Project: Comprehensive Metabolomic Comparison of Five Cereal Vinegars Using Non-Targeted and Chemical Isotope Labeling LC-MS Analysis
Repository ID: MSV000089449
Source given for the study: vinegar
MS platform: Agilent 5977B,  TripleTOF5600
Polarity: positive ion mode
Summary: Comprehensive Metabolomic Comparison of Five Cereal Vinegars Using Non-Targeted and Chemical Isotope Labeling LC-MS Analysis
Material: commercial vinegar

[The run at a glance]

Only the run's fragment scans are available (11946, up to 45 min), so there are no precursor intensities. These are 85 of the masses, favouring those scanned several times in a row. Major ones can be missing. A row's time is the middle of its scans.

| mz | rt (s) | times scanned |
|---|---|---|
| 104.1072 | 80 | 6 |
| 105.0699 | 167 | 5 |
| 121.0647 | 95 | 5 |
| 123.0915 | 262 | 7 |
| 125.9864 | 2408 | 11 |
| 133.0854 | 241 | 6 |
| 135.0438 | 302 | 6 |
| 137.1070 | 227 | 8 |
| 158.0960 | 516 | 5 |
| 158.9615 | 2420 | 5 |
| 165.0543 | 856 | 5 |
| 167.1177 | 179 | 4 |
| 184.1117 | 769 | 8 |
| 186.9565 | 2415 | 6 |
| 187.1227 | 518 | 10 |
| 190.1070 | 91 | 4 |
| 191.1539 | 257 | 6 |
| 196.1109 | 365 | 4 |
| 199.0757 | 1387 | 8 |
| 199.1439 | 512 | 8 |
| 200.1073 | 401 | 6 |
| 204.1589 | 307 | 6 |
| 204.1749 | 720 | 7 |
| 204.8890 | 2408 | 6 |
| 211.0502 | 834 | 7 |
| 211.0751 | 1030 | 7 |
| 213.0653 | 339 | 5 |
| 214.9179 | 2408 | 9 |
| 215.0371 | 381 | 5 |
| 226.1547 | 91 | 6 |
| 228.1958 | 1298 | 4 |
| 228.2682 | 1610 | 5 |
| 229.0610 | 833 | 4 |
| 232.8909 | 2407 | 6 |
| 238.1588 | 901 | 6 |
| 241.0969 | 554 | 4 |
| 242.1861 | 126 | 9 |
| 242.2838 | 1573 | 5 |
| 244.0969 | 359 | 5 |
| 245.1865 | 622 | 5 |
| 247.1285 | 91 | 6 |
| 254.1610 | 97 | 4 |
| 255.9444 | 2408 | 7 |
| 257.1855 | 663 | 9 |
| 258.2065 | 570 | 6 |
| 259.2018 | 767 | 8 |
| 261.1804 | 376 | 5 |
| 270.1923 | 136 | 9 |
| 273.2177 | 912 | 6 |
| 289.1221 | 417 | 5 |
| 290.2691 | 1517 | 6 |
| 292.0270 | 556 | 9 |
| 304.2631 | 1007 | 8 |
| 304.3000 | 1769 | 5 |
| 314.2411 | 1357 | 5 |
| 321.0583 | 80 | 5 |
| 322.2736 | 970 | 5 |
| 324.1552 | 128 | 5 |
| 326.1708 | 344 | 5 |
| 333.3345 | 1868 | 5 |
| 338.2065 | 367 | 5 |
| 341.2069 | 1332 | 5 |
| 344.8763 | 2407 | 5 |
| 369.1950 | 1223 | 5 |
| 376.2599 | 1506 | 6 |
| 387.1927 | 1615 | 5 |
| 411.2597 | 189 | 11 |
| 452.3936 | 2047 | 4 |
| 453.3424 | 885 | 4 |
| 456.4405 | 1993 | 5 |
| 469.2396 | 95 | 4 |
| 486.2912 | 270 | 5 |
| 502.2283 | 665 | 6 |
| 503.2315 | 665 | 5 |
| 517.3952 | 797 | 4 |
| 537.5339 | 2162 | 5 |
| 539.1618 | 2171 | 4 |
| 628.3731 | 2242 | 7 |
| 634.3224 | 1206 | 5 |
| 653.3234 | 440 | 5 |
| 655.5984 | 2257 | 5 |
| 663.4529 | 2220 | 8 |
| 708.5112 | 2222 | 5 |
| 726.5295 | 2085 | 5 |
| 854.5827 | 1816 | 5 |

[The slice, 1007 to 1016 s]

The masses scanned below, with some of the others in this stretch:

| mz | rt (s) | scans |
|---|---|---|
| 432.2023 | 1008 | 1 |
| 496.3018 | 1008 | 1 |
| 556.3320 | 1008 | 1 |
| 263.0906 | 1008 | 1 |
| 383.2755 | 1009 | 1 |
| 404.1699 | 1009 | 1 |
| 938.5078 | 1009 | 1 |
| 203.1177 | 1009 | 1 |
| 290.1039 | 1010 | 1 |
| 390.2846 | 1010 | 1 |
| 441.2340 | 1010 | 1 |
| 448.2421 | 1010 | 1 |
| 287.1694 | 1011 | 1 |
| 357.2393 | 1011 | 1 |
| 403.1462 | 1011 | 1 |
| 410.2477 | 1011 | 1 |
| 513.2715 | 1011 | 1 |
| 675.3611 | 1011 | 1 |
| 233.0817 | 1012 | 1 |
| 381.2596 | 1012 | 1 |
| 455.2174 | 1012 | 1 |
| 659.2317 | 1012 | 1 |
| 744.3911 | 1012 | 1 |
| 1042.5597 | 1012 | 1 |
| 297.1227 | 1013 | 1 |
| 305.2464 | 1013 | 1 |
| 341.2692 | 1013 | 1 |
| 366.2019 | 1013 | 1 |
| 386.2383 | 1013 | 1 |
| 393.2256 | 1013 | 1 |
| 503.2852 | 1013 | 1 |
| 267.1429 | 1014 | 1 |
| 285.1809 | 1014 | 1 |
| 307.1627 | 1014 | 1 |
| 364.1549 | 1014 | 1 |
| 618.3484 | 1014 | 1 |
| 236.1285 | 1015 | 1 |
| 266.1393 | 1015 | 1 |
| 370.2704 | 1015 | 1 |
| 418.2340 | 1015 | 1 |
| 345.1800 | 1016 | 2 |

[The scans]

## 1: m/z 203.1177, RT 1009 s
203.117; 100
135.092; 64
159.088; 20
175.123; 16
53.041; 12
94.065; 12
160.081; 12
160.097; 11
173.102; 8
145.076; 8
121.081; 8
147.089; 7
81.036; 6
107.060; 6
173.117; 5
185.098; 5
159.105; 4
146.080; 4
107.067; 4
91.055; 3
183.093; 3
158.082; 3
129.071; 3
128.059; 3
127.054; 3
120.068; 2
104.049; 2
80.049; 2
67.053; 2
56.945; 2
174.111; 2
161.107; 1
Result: Best ion formula, uncertain: C12H15N2O+. This spectrum alone may not be enough to confirm it.
Chance of each structure for C12H14N2O [M+H]+: 2-(furan-2-ylmethyl)-3,5,6-trimethylpyrazine, Cc1nc(C)c(Cc2ccco2)nc1C (36%); something else (64%)
Peak formulas, by exact mass: 91.055: C7H7+; 94.065: C6H8N+; 107.060: C6H7N2+ loss of C6H8O; 127.054: C10H7+ loss of C2H8N2O; 129.071: C10H9+ loss of C2H6N2O; 135.092: C8H11N2+ loss of C4H4O; 145.076: C9H9N2+ loss of C3H6O; 175.123: C11H15N2+ loss of CO; 203.117: C12H15N2O+ precursor

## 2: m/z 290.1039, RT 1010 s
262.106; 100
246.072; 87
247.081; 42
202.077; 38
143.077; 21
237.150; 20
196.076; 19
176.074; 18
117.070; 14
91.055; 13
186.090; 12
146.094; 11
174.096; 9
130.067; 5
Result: By mass alone: 117.070 C9H9+, 91.055 C7H7+. No confident formula. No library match.

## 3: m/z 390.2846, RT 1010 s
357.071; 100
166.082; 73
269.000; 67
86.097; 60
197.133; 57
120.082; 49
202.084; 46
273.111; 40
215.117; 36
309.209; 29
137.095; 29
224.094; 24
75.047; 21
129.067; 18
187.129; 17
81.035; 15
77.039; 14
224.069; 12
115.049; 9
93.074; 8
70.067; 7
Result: By mass alone: 120.082 C8H10N+, 86.097 C5H12N+, 81.035 C5H5O+, 77.039 C6H5+. No confident formula. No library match.

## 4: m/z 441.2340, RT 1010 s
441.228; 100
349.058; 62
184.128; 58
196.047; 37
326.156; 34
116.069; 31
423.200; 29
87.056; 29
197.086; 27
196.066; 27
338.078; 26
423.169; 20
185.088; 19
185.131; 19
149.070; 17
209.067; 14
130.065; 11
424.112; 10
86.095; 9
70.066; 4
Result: By mass alone: 130.065 C9H8N+, 87.056 C3H7N2O+, 70.066 C4H8N+. No confident formula. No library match.

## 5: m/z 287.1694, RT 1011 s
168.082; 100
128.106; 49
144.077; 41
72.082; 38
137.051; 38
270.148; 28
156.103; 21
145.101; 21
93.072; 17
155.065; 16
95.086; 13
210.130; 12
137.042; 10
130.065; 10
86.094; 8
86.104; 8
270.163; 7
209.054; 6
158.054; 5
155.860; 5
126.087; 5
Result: By mass alone: 144.077 C5H10N3O2+, 95.086 C7H11+, 72.082 C4H10N+. No confident formula. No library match.

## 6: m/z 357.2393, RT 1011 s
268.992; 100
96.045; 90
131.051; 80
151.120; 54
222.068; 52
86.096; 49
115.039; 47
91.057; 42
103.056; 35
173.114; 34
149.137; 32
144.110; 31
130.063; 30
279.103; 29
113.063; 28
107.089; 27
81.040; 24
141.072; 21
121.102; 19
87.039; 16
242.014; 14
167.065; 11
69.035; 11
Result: By mass alone: 121.102 C9H13+, 115.039 C5H7O3+, 103.056 C8H7+, 96.045 C5H6NO+, 86.096 C5H12N+. No confident formula. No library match.

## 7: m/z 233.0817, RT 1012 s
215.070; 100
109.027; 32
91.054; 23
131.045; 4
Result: Best ion formula, uncertain: C13H13O4+.
Peak formulas, by exact mass: 91.054: C7H7+; 215.070: C13H11O3+ loss of H2O

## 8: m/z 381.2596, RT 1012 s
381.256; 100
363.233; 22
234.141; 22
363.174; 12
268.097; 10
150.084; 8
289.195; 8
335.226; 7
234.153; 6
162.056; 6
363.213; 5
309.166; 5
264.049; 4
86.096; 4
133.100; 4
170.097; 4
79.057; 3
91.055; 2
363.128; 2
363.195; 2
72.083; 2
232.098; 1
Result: By mass alone: 170.097 C12H12N+, 91.055 C7H7+, 86.096 C5H12N+. No confident formula. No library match.

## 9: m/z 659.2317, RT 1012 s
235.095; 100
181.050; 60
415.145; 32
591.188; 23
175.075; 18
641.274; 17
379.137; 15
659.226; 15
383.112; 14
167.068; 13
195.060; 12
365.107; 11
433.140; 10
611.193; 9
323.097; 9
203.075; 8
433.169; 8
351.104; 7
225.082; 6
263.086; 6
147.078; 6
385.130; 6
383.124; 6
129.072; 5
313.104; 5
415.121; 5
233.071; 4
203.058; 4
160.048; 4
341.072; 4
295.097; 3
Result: Likely formula C33H38O14 ([M+H]+, ion C33H39O14+). This scan alone may not settle the call.
Peak formulas, by exact mass: 175.075: C11H11O2+; 181.050: C9H9O4+; 263.086: C21H11+; 313.104: C25H13+; 323.097: C12H19O10+; 351.104: C24H15O3+; 365.107: C14H21O11+; 383.112: C21H19O7+; 385.130: C21H21O7+; 415.145: C15H27O13+; 433.169: C19H29O11+; 591.188: C32H31O11+

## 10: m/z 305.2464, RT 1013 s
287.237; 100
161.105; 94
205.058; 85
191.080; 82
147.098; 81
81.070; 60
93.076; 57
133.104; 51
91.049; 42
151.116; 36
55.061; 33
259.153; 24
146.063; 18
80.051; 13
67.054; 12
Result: Likely formula C20H32O2 ([M+H]+, ion C20H33O2+).

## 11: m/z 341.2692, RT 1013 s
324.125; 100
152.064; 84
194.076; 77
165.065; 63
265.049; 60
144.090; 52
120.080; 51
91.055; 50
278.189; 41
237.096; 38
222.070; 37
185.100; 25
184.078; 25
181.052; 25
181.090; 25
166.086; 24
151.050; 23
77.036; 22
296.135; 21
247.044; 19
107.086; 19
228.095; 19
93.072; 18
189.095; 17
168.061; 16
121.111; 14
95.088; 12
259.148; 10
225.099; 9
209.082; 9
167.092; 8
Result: By mass alone: 107.086 C8H11+, 91.055 C7H7+. No confident formula. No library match.

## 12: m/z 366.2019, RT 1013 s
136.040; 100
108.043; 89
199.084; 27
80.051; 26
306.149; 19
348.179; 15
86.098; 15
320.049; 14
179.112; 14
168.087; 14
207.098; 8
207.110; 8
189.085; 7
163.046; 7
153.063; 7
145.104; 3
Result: Best ion formula, uncertain: C18H28N3O5+.
Peak formulas, by exact mass: 80.051: C5H6N+; 136.040: C7H6NO2+; 168.087: C5H14NO5+; 199.084: C9H13NO4+•; 207.098: C7H15N2O5+; 306.149: C17H22O5+•

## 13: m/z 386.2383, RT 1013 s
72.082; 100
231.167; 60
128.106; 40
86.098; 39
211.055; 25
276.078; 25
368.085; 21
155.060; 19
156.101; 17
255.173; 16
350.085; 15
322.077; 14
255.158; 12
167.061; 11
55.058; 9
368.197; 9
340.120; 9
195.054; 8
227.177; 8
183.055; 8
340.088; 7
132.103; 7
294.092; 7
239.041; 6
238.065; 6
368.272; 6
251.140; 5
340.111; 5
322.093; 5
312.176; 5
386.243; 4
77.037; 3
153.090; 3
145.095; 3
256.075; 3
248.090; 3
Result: By mass alone: 132.103 C6H14NO2+, 86.098 C5H12N+. No confident formula. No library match.

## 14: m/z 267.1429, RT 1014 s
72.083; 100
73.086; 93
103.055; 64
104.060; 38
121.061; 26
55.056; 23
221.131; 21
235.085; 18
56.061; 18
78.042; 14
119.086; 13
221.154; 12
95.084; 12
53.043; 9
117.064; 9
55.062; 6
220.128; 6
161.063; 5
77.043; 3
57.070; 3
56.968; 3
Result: By mass alone: 119.086 C9H11+, 103.055 C8H7+. No confident formula. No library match.

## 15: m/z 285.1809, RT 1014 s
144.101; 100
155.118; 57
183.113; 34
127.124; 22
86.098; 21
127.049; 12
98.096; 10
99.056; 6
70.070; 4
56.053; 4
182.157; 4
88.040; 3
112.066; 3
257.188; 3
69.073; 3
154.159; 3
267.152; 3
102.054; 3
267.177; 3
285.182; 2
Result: Likely formula C14H24N2O4 ([M+H]+, ion C14H25N2O4+). Likely class: Carboxylic acids and derivatives.
Peak formulas, by exact mass: 86.098: C5H12N+; 98.096: C6H12N+; 99.056: C4H7N2O+; 127.049: C5H7N2O2+; 127.124: C7H15N2+; 144.101: C7H14NO2+; 155.118: C8H15N2O+; 183.113: C9H15N2O2+; 285.182: C14H25N2O4+ precursor

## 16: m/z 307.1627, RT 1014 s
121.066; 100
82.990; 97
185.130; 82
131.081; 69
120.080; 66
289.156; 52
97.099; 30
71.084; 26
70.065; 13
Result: By mass alone: 131.081 C5H11N2O2+, 120.080 C8H10N+, 70.065 C4H8N+. No confident formula. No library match.

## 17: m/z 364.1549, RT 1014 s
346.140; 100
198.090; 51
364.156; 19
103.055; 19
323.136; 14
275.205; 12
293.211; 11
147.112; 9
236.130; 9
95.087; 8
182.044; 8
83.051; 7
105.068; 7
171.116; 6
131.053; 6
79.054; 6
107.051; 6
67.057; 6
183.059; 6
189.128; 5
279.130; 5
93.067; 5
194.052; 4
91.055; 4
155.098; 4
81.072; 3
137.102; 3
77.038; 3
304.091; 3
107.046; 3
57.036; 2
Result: By mass alone: 103.055 C8H7+, 79.054 C6H7+. No confident formula. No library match.

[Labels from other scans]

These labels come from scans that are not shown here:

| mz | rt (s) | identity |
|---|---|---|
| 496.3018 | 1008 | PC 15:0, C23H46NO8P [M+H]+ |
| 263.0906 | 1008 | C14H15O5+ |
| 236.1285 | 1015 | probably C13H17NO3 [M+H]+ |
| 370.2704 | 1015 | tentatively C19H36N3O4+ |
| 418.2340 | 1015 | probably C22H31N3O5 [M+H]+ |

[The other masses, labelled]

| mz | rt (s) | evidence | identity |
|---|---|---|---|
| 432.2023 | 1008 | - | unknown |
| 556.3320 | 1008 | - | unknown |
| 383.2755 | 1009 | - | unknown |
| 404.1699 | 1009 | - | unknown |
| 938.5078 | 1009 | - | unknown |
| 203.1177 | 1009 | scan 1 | tentatively C12H15N2O+ |
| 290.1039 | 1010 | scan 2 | unknown |
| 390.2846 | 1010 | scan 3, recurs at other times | unknown (perhaps background, or a peak's tail) |
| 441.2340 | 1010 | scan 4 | unknown |
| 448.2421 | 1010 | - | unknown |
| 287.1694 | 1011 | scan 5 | unknown |
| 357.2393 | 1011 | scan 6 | unknown |
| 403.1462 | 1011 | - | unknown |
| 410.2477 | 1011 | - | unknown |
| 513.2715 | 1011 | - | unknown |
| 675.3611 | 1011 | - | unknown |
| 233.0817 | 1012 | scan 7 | tentatively C13H13O4+ |
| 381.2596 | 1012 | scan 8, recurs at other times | unknown (perhaps background, or a peak's tail) |
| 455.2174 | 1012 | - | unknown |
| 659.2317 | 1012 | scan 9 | probably C33H38O14 [M+H]+ |
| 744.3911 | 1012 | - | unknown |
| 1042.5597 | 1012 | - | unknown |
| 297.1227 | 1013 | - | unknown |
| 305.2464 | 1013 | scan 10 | probably C20H32O2 [M+H]+ |
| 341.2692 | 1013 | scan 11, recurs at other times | unknown (perhaps background, or a peak's tail) |
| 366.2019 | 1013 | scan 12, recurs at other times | tentatively C18H28N3O5+ (perhaps background, or a peak's tail) |
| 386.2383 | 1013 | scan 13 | unknown |
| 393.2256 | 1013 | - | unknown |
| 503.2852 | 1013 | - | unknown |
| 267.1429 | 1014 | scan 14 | unknown |
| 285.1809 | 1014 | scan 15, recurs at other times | probably C14H24N2O4 [M+H]+ (perhaps background, or a peak's tail) |
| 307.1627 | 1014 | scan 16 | unknown |
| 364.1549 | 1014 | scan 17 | unknown |
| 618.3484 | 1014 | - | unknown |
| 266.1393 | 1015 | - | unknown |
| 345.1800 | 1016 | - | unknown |